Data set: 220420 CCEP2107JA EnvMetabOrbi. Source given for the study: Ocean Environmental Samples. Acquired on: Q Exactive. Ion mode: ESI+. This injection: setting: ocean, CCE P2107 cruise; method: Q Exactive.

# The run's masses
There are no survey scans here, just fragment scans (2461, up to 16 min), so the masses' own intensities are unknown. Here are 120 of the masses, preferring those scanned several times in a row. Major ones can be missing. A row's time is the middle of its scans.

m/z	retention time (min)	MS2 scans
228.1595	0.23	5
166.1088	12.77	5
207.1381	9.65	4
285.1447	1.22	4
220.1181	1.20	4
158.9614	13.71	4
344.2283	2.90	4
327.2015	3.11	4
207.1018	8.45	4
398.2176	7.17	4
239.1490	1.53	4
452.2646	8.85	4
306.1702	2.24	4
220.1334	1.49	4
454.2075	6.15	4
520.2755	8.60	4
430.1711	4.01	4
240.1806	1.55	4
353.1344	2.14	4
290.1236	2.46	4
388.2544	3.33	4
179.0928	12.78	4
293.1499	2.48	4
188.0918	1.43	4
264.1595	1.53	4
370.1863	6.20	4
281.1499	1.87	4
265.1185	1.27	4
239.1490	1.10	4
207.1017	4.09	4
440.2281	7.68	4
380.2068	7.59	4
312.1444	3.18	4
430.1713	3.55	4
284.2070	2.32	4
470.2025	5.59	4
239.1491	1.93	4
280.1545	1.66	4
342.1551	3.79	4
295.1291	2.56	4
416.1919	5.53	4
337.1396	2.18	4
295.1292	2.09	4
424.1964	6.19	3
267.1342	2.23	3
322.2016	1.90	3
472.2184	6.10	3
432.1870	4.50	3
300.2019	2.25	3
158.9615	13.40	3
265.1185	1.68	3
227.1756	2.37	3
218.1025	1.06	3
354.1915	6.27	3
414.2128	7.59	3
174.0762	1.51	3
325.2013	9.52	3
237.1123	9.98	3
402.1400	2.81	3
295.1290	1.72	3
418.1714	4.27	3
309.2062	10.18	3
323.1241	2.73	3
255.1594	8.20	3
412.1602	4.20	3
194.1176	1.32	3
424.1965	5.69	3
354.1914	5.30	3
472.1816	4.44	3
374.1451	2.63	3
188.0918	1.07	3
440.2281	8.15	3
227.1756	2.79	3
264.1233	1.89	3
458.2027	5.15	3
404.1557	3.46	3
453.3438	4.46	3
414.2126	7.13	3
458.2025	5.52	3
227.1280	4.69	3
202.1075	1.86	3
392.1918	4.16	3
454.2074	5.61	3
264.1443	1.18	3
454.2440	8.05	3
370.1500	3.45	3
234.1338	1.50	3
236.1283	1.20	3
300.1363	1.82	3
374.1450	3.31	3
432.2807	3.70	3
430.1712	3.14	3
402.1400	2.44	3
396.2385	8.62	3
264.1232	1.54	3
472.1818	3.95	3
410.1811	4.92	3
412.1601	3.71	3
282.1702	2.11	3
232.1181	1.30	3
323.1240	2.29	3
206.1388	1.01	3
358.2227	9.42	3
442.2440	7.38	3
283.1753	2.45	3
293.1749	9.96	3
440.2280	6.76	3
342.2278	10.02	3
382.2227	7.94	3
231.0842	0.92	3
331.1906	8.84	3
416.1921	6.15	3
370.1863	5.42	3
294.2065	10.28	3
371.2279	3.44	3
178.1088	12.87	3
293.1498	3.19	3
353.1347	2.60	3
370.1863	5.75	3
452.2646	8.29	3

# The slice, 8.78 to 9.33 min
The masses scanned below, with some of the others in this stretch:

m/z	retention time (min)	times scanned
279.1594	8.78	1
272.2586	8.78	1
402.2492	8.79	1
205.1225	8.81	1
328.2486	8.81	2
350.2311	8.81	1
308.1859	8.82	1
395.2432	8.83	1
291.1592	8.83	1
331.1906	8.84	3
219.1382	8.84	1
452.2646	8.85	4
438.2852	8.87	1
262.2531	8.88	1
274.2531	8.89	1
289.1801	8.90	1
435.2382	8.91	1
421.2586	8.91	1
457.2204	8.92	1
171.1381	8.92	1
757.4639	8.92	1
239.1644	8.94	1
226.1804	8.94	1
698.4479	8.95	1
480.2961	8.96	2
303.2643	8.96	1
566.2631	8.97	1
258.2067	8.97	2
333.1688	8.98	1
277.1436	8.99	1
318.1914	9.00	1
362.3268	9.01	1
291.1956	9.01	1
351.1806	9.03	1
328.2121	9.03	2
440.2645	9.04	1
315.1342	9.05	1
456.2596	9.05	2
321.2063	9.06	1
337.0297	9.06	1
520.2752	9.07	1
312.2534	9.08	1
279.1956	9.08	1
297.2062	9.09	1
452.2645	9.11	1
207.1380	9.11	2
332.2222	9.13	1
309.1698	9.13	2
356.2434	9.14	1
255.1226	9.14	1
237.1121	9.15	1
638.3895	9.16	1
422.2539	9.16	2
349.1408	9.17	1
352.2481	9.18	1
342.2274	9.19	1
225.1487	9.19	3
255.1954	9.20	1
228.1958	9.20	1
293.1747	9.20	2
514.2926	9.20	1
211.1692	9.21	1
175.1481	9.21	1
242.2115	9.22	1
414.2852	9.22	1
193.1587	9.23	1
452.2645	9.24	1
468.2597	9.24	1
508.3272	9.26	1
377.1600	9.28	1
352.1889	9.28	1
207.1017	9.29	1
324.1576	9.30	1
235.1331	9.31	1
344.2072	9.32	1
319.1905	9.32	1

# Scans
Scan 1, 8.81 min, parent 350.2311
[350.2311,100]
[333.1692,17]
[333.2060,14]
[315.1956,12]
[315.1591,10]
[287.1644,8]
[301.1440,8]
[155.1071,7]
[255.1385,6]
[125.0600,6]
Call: Tentative composition C18H33NNaO4+. This ion alone may not settle the call.

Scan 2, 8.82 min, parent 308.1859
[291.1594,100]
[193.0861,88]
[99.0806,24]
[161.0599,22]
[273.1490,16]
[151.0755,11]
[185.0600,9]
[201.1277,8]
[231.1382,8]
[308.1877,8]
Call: Ion C17H26NO4+, likely [M+NH4]+ of C17H22O4; structure open. Estimated probability 0.99.
Peaks: 308.1877: precursor; 291.1594: C17H23O4+ (loss of NH3); 273.1490: C17H21O3+ (loss of H2O + NH3); 231.1382: C15H19O2+ (loss of C2H7NO2); 201.1277: C14H17O+; 193.0861: C11H13O3+; 161.0599: C10H9O2+; 151.0755: C9H11O2+; 99.0806: C6H11O+

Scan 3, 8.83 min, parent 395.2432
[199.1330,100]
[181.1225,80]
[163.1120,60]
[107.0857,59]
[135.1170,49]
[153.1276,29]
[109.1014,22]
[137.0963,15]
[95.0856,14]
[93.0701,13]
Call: Ion C22H35O6+, likely [M+H]+ of C22H34O6; structure open. Estimated probability 0.86.
Peaks: 199.1330: C11H19O3+; 181.1225: C11H17O2+; 163.1120: C11H15O+; 153.1276: C10H17O+; 137.0963: C9H13O+; 135.1170: C10H15+; 109.1014: C8H13+; 107.0857: C8H11+; 95.0856: C7H11+; 93.0701: C7H9+

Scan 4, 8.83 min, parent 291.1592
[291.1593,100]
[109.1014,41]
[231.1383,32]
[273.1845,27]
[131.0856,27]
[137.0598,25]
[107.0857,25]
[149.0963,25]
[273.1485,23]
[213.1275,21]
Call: Appears at about the same time as scan 2, and the two masses fit one molecule, C17H22O4, as [M+NH4]+ there and [M+H]+ here. The ion is then C17H23O4+.
Peaks: 291.1593: precursor; 273.1485: C17H21O3+ (loss of H2O); 231.1383: C15H19O2+ (loss of C2H4O2); 213.1275: C15H17O+ (loss of C2H6O3); 149.0963: C10H13O+; 137.0598: C8H9O2+; 131.0856: C10H11+; 109.1014: C8H13+; 107.0857: C8H11+

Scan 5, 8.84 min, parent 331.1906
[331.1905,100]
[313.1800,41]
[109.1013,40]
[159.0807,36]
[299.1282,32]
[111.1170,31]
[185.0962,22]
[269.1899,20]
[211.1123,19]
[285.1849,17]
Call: The ion is C20H27O4+. Estimated probability 1.00.
Peaks: 331.1905: precursor; 313.1800: C20H25O3+ (loss of H2O); 285.1849: C19H25O2+ (loss of CH2O2); 269.1899: C19H25O+ (loss of CH2O3); 211.1123: C15H15O+; 185.0962: C13H13O+; 159.0807: C11H11O+; 111.1170: C8H15+; 109.1013: C8H13+

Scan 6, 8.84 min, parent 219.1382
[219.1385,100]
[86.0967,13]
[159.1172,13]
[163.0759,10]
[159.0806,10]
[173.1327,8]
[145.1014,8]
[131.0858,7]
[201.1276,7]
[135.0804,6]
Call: Neutral losses: H2O to 201.1276, CH2O2 to 173.1327, C4H8 to 163.0759, C2H4O2 to 159.1172. By mass alone: 173.1327 C13H17+, 159.1172 C12H15+, 145.1014 C11H13+, 135.0804 C9H11O+, 131.0858 C10H11+, 86.0967 C5H12N+. Formula: undetermined. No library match.

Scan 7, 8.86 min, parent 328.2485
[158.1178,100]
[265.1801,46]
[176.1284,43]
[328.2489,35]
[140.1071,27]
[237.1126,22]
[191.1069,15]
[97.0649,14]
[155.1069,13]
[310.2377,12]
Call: Likely CC(C)CC1NC(=O)CCCCCCCC(C)OC(=O)CC1O or a close isomer (C18H33NO4, [M+H]+). Estimated probability 0.78.
Peaks: 328.2489: precursor; 310.2377: C18H32NO3+ (loss of H2O); 265.1801: C16H25O3+; 176.1284: C8H18NO3+; 158.1178: C8H16NO2+; 155.1069: C9H15O2+; 140.1071: C8H14NO+; 97.0649: C6H9O+

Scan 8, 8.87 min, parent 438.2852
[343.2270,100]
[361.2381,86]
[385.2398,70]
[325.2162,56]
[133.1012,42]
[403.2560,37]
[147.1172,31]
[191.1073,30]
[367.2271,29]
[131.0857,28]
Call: Ion C24H40NO6+, likely [M+NH4]+ of C24H36O6; structure open. Estimated probability 0.97.
Peaks: 367.2271: C24H31O3+; 361.2381: C22H33O4+ (loss of C2H7NO2); 343.2270: C22H31O3+; 325.2162: C22H29O2+; 191.1073: C12H15O2+; 147.1172: C11H15+; 133.1012: C10H13+; 131.0857: C10H11+

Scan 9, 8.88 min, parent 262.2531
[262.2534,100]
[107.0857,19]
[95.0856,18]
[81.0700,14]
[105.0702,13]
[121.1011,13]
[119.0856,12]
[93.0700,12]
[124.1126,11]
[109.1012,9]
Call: The ion is C18H32N+. Estimated probability 1.00.
Peaks: 262.2534: precursor; 124.1126: C8H14N+; 121.1011: C9H13+; 119.0856: C9H11+; 109.1012: C8H13+; 107.0857: C8H11+; 105.0702: C8H9+; 95.0856: C7H11+; 93.0700: C7H9+; 81.0700: C6H9+

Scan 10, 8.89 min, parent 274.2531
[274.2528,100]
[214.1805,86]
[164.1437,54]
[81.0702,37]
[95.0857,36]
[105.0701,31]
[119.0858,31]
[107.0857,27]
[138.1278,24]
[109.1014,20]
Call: Ion C19H32N+, likely [M+H]+ of C19H31N; structure open. Estimated probability 0.73.
Peaks: 274.2528: precursor; 164.1437: C11H18N+; 138.1278: C9H16N+; 119.0858: C9H11+; 109.1014: C8H13+; 107.0857: C8H11+; 105.0701: C8H9+; 95.0857: C7H11+; 81.0702: C6H9+

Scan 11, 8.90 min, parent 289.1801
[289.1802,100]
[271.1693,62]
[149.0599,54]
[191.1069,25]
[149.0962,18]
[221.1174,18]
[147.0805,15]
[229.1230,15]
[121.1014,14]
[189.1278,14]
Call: The ion is C18H25O3+. Estimated probability 1.00.
Peaks: 289.1802: precursor; 271.1693: C18H23O2+ (loss of H2O); 229.1230: C15H17O2+ (loss of C3H8O); 221.1174: C13H17O3+ (loss of C5H8); 191.1069: C12H15O2+ (loss of C6H10O); 189.1278: C13H17O+; 149.0962: C10H13O+; 149.0599: C9H9O2+; 147.0805: C10H11O+; 121.1014: C9H13+

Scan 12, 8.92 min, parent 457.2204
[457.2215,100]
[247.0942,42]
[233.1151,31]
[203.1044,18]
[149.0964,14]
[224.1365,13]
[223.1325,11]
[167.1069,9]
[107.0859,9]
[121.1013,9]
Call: Ion C24H34NaO7+, likely [M+Na]+ of C24H34O7; structure open. Estimated probability 0.83.
Peaks: 457.2215: precursor; 247.0942: C12H16NaO4+; 233.1151: C12H18NaO3+; 223.1325: C13H19O3+; 203.1044: C11H16NaO2+; 167.1069: C10H15O2+; 149.0964: C10H13O+; 121.1013: C9H13+; 107.0859: C8H11+

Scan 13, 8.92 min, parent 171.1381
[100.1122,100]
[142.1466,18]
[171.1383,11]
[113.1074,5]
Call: Ion C10H19O2+, likely [M+H]+ of C10H18O2; structure open. Some main peaks are unassigned, so the spectrum may be mixed.

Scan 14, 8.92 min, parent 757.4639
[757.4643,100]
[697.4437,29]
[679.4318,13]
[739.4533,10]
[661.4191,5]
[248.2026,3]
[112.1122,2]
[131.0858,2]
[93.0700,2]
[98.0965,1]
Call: Ion C42H65N2O10+, likely [M+H]+ of C42H64N2O10; structure open. Estimated probability 0.71.
Chance of each structure for C42H64N2O10 [M+H]+: CNCCNCC1(O)C2OC(=O)C=C2C2C(CC3(O)C2(C)CCC2C3(O)CC3CC(C(C)C4CCCC4)CCC4C(O)CCC2(C=O)C34OC(C)=O)C1O (in silico): 0.05; CNCCNCC1(O)C2OC(=O)C=C2C2C(CC3(OC(C)=O)C2(C)CCC2C3(O)CC3CC(C(C)C4CCCC4)CCC4C(O)CCC2(C=O)C34O)C1O (in silico): 0.03; CNCCNCC1(O)C2OC(=O)C=C2C2C(CC3(O)C2(C)CCC2C3(O)CC3CC(C(C)C4CCCC4)CCC4C(OC(C)=O)CCC2(C=O)C34O)C1O (in silico): 0.03; not listed: 0.89
Peaks: 757.4643: precursor; 739.4533: C42H63N2O9+ (loss of H2O); 697.4437: C40H61N2O8+ (loss of C2H4O2); 679.4318: C40H59N2O7+ (loss of C2H6O3); 661.4191: C37H59NO9+•; 131.0858: C10H11+; 112.1122: C7H14N+; 98.0965: C6H12N+; 93.0700: C7H9+

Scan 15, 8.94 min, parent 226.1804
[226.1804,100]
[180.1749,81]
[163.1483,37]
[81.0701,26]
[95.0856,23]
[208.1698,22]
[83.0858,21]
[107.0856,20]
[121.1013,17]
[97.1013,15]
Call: Level 3: related to the [M+H-H2O]+ ion of Brassylic acid, O=C(O)CCCCCCCCCCCC(=O)O, with +HN -O (-0.9840 Da). 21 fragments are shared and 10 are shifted. That gives C13H24NO2+. Reads as O replaced by NH (such as acid to amide). The link is tentative.
Peaks: 226.1804: precursor; 208.1698: C13H22NO+ (loss of H2O); 180.1749: C12H22N+ (loss of CH2O2); 163.1483: C12H19+ (loss of CH5NO2); 121.1013: C9H13+; 107.0856: C8H11+; 97.1013: C7H13+; 95.0856: C7H11+; 83.0858: C6H11+; 81.0701: C6H9+

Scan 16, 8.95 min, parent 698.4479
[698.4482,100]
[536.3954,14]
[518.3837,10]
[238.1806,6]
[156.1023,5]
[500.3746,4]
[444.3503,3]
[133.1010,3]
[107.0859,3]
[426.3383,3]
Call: Tentative composition C37H64NO11+. Estimated probability 0.88.
Peaks: 698.4482: precursor; 536.3954: C31H54NO6+; 518.3837: C31H52NO5+; 500.3746: C31H50NO4+; 426.3383: C28H44NO2+; 238.1806: C14H24NO2+; 156.1023: C8H14NO2+; 133.1010: C10H13+; 107.0859: C8H11+

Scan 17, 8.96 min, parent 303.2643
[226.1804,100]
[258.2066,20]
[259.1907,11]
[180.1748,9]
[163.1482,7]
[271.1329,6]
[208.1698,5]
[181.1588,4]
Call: Tentative composition C16H35N2O3+. Estimated probability 0.60.
Peaks: 258.2066: C14H28NO3+ (loss of C2H7N); 226.1804: C13H24NO2+; 208.1698: C13H22NO+; 163.1482: C12H19+

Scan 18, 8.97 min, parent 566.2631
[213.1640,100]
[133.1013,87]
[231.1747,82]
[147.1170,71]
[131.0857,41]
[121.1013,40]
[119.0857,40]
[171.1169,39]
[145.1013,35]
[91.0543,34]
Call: A weak lead: SQMG 16:4, C25H40O11S, [M+NH4]+. Estimated probability 0.56.
Peaks: 231.1747: C16H23O+; 213.1640: C16H21+; 171.1169: C13H15+; 147.1170: C11H15+; 145.1013: C11H13+; 133.1013: C10H13+; 131.0857: C10H11+; 121.1013: C9H13+; 119.0857: C9H11+; 91.0543: C7H7+

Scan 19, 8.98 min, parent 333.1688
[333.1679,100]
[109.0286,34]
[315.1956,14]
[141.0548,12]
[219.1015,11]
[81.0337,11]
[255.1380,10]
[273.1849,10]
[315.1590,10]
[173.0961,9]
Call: Neutral losses: H2O to 315.1590. By mass alone: 141.0548 C7H9O3+, 109.0286 C6H5O2+, 81.0337 C5H5O+. Formula: undetermined. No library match.

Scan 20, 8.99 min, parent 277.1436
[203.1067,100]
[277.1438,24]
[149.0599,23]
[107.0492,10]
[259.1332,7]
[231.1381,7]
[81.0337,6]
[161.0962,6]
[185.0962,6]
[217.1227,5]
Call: The ion is C16H21O4+. Estimated probability 1.00.
Peaks: 277.1438: precursor; 259.1332: C16H19O3+ (loss of H2O); 231.1381: C15H19O2+ (loss of CH2O2); 217.1227: C14H17O2+ (loss of C2H4O2); 203.1067: C13H15O2+ (loss of C3H6O2); 185.0962: C13H13O+ (loss of C3H8O3); 161.0962: C11H13O+; 149.0599: C9H9O2+; 107.0492: C7H7O+; 81.0337: C5H5O+

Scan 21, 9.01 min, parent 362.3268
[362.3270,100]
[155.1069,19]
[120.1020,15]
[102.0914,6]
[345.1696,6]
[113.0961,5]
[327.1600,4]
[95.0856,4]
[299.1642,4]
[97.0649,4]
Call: Tentative composition C20H44NO4+. Estimated probability 0.58.
Peaks: 362.3270: precursor; 155.1069: C9H15O2+; 120.1020: C5H14NO2+; 113.0961: C7H13O+; 102.0914: C5H12NO+; 97.0649: C6H9O+; 95.0856: C7H11+

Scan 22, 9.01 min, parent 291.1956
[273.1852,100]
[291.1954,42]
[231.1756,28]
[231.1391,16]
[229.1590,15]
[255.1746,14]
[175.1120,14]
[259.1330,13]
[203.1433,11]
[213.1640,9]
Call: Ion C18H27O3+, likely [M+H]+ of C18H26O3; structure open. Estimated probability 0.96.
Peaks: 291.1954: precursor; 273.1852: C18H25O2+ (loss of H2O); 255.1746: C18H23O+ (loss of 2 H2O); 231.1756: C16H23O+ (loss of C2H4O2); 231.1391: C15H19O2+ (loss of C3H8O); 229.1590: C16H21O+ (loss of C2H6O2); 213.1640: C16H21+ (loss of C2H6O3); 203.1433: C14H19O+ (loss of C4H8O2); 175.1120: C12H15O+

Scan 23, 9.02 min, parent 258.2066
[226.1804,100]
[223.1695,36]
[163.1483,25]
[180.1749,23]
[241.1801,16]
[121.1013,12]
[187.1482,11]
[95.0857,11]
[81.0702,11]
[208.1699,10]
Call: The ion is C14H28NO3+. Estimated probability 1.00.
Peaks: 241.1801: C14H25O3+ (loss of NH3); 226.1804: C13H24NO2+ (loss of CH4O); 223.1695: C14H23O2+ (loss of H2O + NH3); 208.1699: C13H22NO+; 187.1482: C14H19+; 180.1749: C12H22N+ (loss of C2H6O3); 163.1483: C12H19+; 121.1013: C9H13+; 95.0857: C7H11+; 81.0702: C6H9+

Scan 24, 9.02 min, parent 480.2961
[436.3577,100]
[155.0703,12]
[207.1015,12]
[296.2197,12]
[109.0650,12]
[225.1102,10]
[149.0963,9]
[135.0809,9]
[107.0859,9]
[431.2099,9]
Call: Tentative composition C26H42NO7+. Some main peaks are unassigned, so the spectrum may be mixed.

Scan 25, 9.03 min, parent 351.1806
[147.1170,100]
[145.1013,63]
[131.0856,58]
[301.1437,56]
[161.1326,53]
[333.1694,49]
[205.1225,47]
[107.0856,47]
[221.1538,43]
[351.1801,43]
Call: The ion is C19H27O6+. Estimated probability 0.99.
Peaks: 351.1801: precursor; 333.1694: C19H25O5+ (loss of H2O); 301.1437: C18H21O4+; 221.1538: C14H21O2+; 205.1225: C13H17O2+; 161.1326: C12H17+; 147.1170: C11H15+; 145.1013: C11H13+; 131.0856: C10H11+; 107.0856: C8H11+

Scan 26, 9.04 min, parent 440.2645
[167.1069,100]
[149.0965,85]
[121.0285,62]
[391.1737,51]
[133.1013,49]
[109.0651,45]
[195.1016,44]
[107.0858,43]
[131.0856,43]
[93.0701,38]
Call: Tentative composition C23H38NO7+. Estimated probability 0.61.
Peaks: 195.1016: C11H15O3+; 167.1069: C10H15O2+; 149.0965: C10H13O+; 133.1013: C10H13+; 131.0856: C10H11+; 121.0285: C7H5O2+; 109.0651: C7H9O+; 107.0858: C8H11+; 93.0701: C7H9+

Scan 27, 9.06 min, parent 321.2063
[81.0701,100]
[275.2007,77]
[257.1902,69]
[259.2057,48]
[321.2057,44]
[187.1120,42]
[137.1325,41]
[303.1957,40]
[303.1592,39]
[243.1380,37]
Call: Ion C19H29O4+, likely [M+H]+ of C19H28O4; structure open. Estimated probability 0.84.
Peaks: 321.2057: precursor; 303.1957: C19H27O3+ (loss of H2O); 275.2007: C18H27O2+ (loss of CH2O2); 259.2057: C18H27O+ (loss of CH2O3); 257.1902: C18H25O+ (loss of CH2O2 + H2O); 243.1380: C16H19O2+; 187.1120: C13H15O+; 137.1325: C10H17+; 81.0701: C6H9+

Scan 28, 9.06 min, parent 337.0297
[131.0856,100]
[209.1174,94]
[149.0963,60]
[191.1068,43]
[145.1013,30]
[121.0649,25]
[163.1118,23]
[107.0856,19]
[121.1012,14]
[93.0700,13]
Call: By mass alone: 131.0856 C10H11+, 121.1012 C9H13+, 121.0649 C8H9O+, 107.0856 C8H11+, 93.0700 C7H9+. Formula: undetermined. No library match.

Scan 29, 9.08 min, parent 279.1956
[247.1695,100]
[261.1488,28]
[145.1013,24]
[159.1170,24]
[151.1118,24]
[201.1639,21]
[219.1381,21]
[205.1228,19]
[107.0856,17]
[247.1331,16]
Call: The ion is C17H27O3+. Estimated probability 1.00.
Peaks: 247.1695: C16H23O2+ (loss of CH4O); 219.1381: C14H19O2+ (loss of C3H8O); 205.1228: C13H17O2+ (loss of C4H10O); 201.1639: C15H21+ (loss of C2H6O3); 159.1170: C12H15+; 151.1118: C10H15O+; 145.1013: C11H13+; 107.0856: C8H11+

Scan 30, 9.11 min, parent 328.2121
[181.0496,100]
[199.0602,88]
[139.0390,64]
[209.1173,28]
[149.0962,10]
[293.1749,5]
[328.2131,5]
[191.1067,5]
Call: Ion C17H30NO5+, likely [M+NH4]+ of C17H26O5; structure open. Estimated probability 0.87.
Peaks: 328.2131: precursor; 293.1749: C17H25O4+ (loss of H2O + NH3); 209.1173: C12H17O3+; 199.0602: C9H11O5+; 149.0962: C10H13O+; 139.0390: C7H7O3+

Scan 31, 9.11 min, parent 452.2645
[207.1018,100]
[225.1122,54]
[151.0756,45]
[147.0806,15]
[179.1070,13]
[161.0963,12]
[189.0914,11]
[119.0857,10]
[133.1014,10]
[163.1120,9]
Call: Ion C24H38NO7+, likely [M+NH4]+ of C24H34O7; structure open. Estimated probability 0.98.
Peaks: 225.1122: C12H17O4+; 207.1018: C12H15O3+; 189.0914: C12H13O2+; 179.1070: C11H15O2+; 163.1120: C11H15O+; 161.0963: C11H13O+; 151.0756: C9H11O2+; 147.0806: C10H11O+; 133.1014: C10H13+; 119.0857: C9H11+

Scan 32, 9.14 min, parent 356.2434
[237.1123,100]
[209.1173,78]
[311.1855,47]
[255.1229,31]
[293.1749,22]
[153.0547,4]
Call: Ion C19H34NO5+, likely [M+NH4]+ of C19H30O5; structure open. Estimated probability 0.87.
Peaks: 311.1855: C17H27O5+ (loss of C2H7N); 293.1749: C17H25O4+; 255.1229: C13H19O5+; 209.1173: C12H17O3+; 153.0547: C8H9O3+

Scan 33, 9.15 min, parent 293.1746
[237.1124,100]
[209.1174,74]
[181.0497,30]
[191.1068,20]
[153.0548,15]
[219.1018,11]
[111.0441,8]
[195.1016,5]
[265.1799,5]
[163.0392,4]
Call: Ion C17H25O4+, likely [M+H]+ of C17H24O4; structure open. Estimated probability 0.84.
Peaks: 265.1799: C16H25O3+ (loss of CO); 237.1124: C13H17O4+ (loss of C4H8); 219.1018: C13H15O3+ (loss of C4H10O); 209.1174: C12H17O3+ (loss of C5H8O); 195.1016: C11H15O3+ (loss of C6H10O); 191.1068: C12H15O2+; 181.0497: C9H9O4+; 163.0392: C9H7O3+; 153.0548: C8H9O3+; 111.0441: C6H7O2+

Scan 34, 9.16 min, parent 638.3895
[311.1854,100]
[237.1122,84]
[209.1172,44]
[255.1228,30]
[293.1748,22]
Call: Tentative composition C34H56NO10+. This ion alone may not settle the call. Estimated probability 0.64.
Peaks: 311.1854: C17H27O5+; 293.1748: C17H25O4+; 255.1228: C13H19O5+; 237.1122: C13H17O4+; 209.1172: C12H17O3+

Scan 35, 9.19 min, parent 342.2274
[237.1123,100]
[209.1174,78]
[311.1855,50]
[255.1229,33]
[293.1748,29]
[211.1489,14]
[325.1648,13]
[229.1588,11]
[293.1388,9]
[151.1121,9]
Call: Ion C18H32NO5+, likely [M+NH4]+ of C18H28O5; structure open. Estimated probability 0.94.
Peaks: 311.1855: C17H27O5+ (loss of CH5N); 293.1748: C17H25O4+; 255.1229: C13H19O5+ (loss of C5H13N); 229.1588: C16H21O+; 211.1489: C16H19+; 209.1174: C12H17O3+; 151.1121: C10H15O+

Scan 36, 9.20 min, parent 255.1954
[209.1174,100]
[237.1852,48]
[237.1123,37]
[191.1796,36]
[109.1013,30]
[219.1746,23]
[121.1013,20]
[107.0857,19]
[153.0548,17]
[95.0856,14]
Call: The ion is C15H27O3+. Estimated probability 1.00.
Peaks: 237.1852: C15H25O2+ (loss of H2O); 219.1746: C15H23O+ (loss of 2 H2O); 191.1796: C14H23+ (loss of CH2O2 + H2O); 121.1013: C9H13+; 109.1013: C8H13+; 107.0857: C8H11+; 95.0856: C7H11+

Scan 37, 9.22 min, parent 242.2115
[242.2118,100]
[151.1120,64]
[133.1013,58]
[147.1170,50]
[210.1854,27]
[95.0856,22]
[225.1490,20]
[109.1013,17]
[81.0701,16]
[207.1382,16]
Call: Tentative composition C14H28NO2+. Estimated probability 0.82.
Peaks: 242.2118: precursor; 210.1854: C13H24NO+ (loss of CH4O); 147.1170: C11H15+; 133.1013: C10H13+; 109.1013: C8H13+; 95.0856: C7H11+; 81.0701: C6H9+

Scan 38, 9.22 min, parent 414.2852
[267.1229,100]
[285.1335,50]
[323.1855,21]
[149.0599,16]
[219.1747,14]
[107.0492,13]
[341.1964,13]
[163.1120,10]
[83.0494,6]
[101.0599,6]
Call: The ion is C22H40NO6+. Some main peaks are unassigned, so the spectrum may be mixed.

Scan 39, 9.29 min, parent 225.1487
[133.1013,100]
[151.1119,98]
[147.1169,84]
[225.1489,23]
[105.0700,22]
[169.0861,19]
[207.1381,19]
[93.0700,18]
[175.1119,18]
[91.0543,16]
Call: Ion C13H21O3+, likely [M+H]+ of C13H20O3; structure open. Estimated probability 0.96.
Chance of each structure for C13H20O3 [M+H]+: Methyl jasmonate, CCC=CCC1C(=O)CCC1CC(=O)OC: 0.22; not listed: 0.78
Peaks: 225.1489: precursor; 207.1381: C13H19O2+ (loss of H2O); 175.1119: C12H15O+; 169.0861: C9H13O3+ (loss of C4H8); 151.1119: C10H15O+ (loss of C3H6O2); 147.1169: C11H15+ (loss of C2H6O3); 133.1013: C10H13+ (loss of C3H8O3); 105.0700: C8H9+; 93.0700: C7H9+; 91.0543: C7H7+

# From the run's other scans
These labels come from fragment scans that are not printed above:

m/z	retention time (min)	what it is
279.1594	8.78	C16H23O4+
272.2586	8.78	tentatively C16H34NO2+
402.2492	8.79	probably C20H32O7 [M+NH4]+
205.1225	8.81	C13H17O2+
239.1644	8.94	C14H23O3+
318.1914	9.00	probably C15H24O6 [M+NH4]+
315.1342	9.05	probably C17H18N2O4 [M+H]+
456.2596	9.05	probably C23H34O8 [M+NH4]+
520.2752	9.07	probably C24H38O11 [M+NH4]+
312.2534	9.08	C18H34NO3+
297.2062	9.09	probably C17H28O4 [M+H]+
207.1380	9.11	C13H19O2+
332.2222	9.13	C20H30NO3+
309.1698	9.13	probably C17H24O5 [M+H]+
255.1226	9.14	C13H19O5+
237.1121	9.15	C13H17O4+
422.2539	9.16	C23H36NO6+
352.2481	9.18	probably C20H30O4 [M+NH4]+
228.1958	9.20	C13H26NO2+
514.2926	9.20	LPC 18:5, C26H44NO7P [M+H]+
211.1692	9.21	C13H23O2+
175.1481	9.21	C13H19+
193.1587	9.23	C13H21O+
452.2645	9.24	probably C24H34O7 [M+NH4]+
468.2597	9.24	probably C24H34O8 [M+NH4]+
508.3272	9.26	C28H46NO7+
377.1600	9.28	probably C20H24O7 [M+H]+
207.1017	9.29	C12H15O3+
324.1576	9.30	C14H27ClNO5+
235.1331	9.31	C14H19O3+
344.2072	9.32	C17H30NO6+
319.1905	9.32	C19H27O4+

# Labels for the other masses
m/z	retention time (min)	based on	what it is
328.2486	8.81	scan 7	likely CC(C)CC1NC(=O)CCCCCCCC(C)OC(=O)CC1O or an isomer, C18H33NO4 [M+H]+
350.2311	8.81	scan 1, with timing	probably [M+Na]+ of the molecule that gives 328.2486 (likely CC(C)CC1NC(=O)CCCCCCCC(C)OC(=O)CC1O or an isomer)
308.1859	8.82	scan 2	probably C17H22O4 [M+NH4]+
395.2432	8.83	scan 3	probably C22H34O6 [M+H]+
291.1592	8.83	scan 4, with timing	probably [M+H]+ of the molecule that gives 308.1859 (C17H22O4)
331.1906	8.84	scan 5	C20H27O4+
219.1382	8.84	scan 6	unknown
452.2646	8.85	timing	probably [M+NH4]+ of the molecule that gives 457.2204 (C24H34O7)
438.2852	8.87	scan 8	probably C24H36O6 [M+NH4]+
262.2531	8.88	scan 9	C18H32N+
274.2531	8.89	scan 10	probably C19H31N [M+H]+
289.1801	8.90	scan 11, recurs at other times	C18H25O3+ (perhaps background, or a peak's tail)
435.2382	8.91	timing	probably [M+H]+ of the molecule that gives 457.2204 (C24H34O7)
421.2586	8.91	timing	probably [M+H]+ of the molecule that gives 438.2852 (C24H36O6)
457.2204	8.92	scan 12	probably C24H34O7 [M+Na]+
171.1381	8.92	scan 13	probably C10H18O2 [M+H]+ (the spectrum may be mixed)
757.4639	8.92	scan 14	probably C42H64N2O10 [M+H]+
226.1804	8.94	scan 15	C13H24NO2+
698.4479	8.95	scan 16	tentatively C37H64NO11+
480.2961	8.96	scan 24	tentatively C26H42NO7+ (the spectrum may be mixed)
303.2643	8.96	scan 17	tentatively C16H35N2O3+
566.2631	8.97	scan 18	tentatively SQMG 16:4, C25H40O11S [M+NH4]+
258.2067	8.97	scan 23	C14H28NO3+
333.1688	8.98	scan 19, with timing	probably [M+Na]+ of the molecule that gives 328.2121 (C17H26O5)
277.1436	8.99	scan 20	C16H21O4+
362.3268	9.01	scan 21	tentatively C20H44NO4+
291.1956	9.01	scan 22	probably C18H26O3 [M+H]+
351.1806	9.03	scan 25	C19H27O6+
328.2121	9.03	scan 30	probably C17H26O5 [M+NH4]+
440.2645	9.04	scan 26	tentatively C23H38NO7+
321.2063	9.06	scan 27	probably C19H28O4 [M+H]+
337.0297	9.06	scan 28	unknown
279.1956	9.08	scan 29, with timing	probably [M+H-H2O]+ of the molecule that gives 297.2062 (C17H28O4)
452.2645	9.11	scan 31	probably C24H34O7 [M+NH4]+
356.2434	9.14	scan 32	probably C19H30O5 [M+NH4]+
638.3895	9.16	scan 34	tentatively C34H56NO10+
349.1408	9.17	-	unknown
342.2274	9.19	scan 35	probably C18H28O5 [M+NH4]+
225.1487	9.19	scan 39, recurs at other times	probably C13H20O3 [M+H]+ (perhaps background, or a peak's tail)
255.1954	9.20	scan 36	C15H27O3+
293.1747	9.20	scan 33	probably C17H24O4 [M+H]+
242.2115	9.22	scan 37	tentatively C14H28NO2+
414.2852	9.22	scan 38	probably C22H40NO6+ (the spectrum may be mixed)
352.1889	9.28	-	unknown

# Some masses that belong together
- At 8.81 min, 2 masses probably come from one molecule, likely CC(C)CC1NC(=O)CCCCCCCC(C)OC(=O)CC1O or an isomer (C18H33NO4): 328.2486 [M+H]+ and 350.2311 [M+Na]+.
- At 8.82 min, 2 masses probably come from one molecule, C17H22O4: 308.1859 [M+NH4]+ and 291.1592 [M+H]+.
- At 8.87 min, 2 masses probably come from one molecule, C24H36O6: 438.2852 [M+NH4]+ and 421.2586 [M+H]+.
- At 8.92 min, 3 masses probably come from one molecule, C24H34O7: 457.2204 [M+Na]+, 435.2382 [M+H]+ and 452.2646 [M+NH4]+.
- At 9.03 min, 2 masses probably come from one molecule, C17H26O5: 328.2121 [M+NH4]+ and 333.1688 [M+Na]+.
- At 9.09 min, 2 masses probably come from one molecule, C17H28O4: 297.2062 [M+H]+ and 279.1956 [M+H-H2O]+.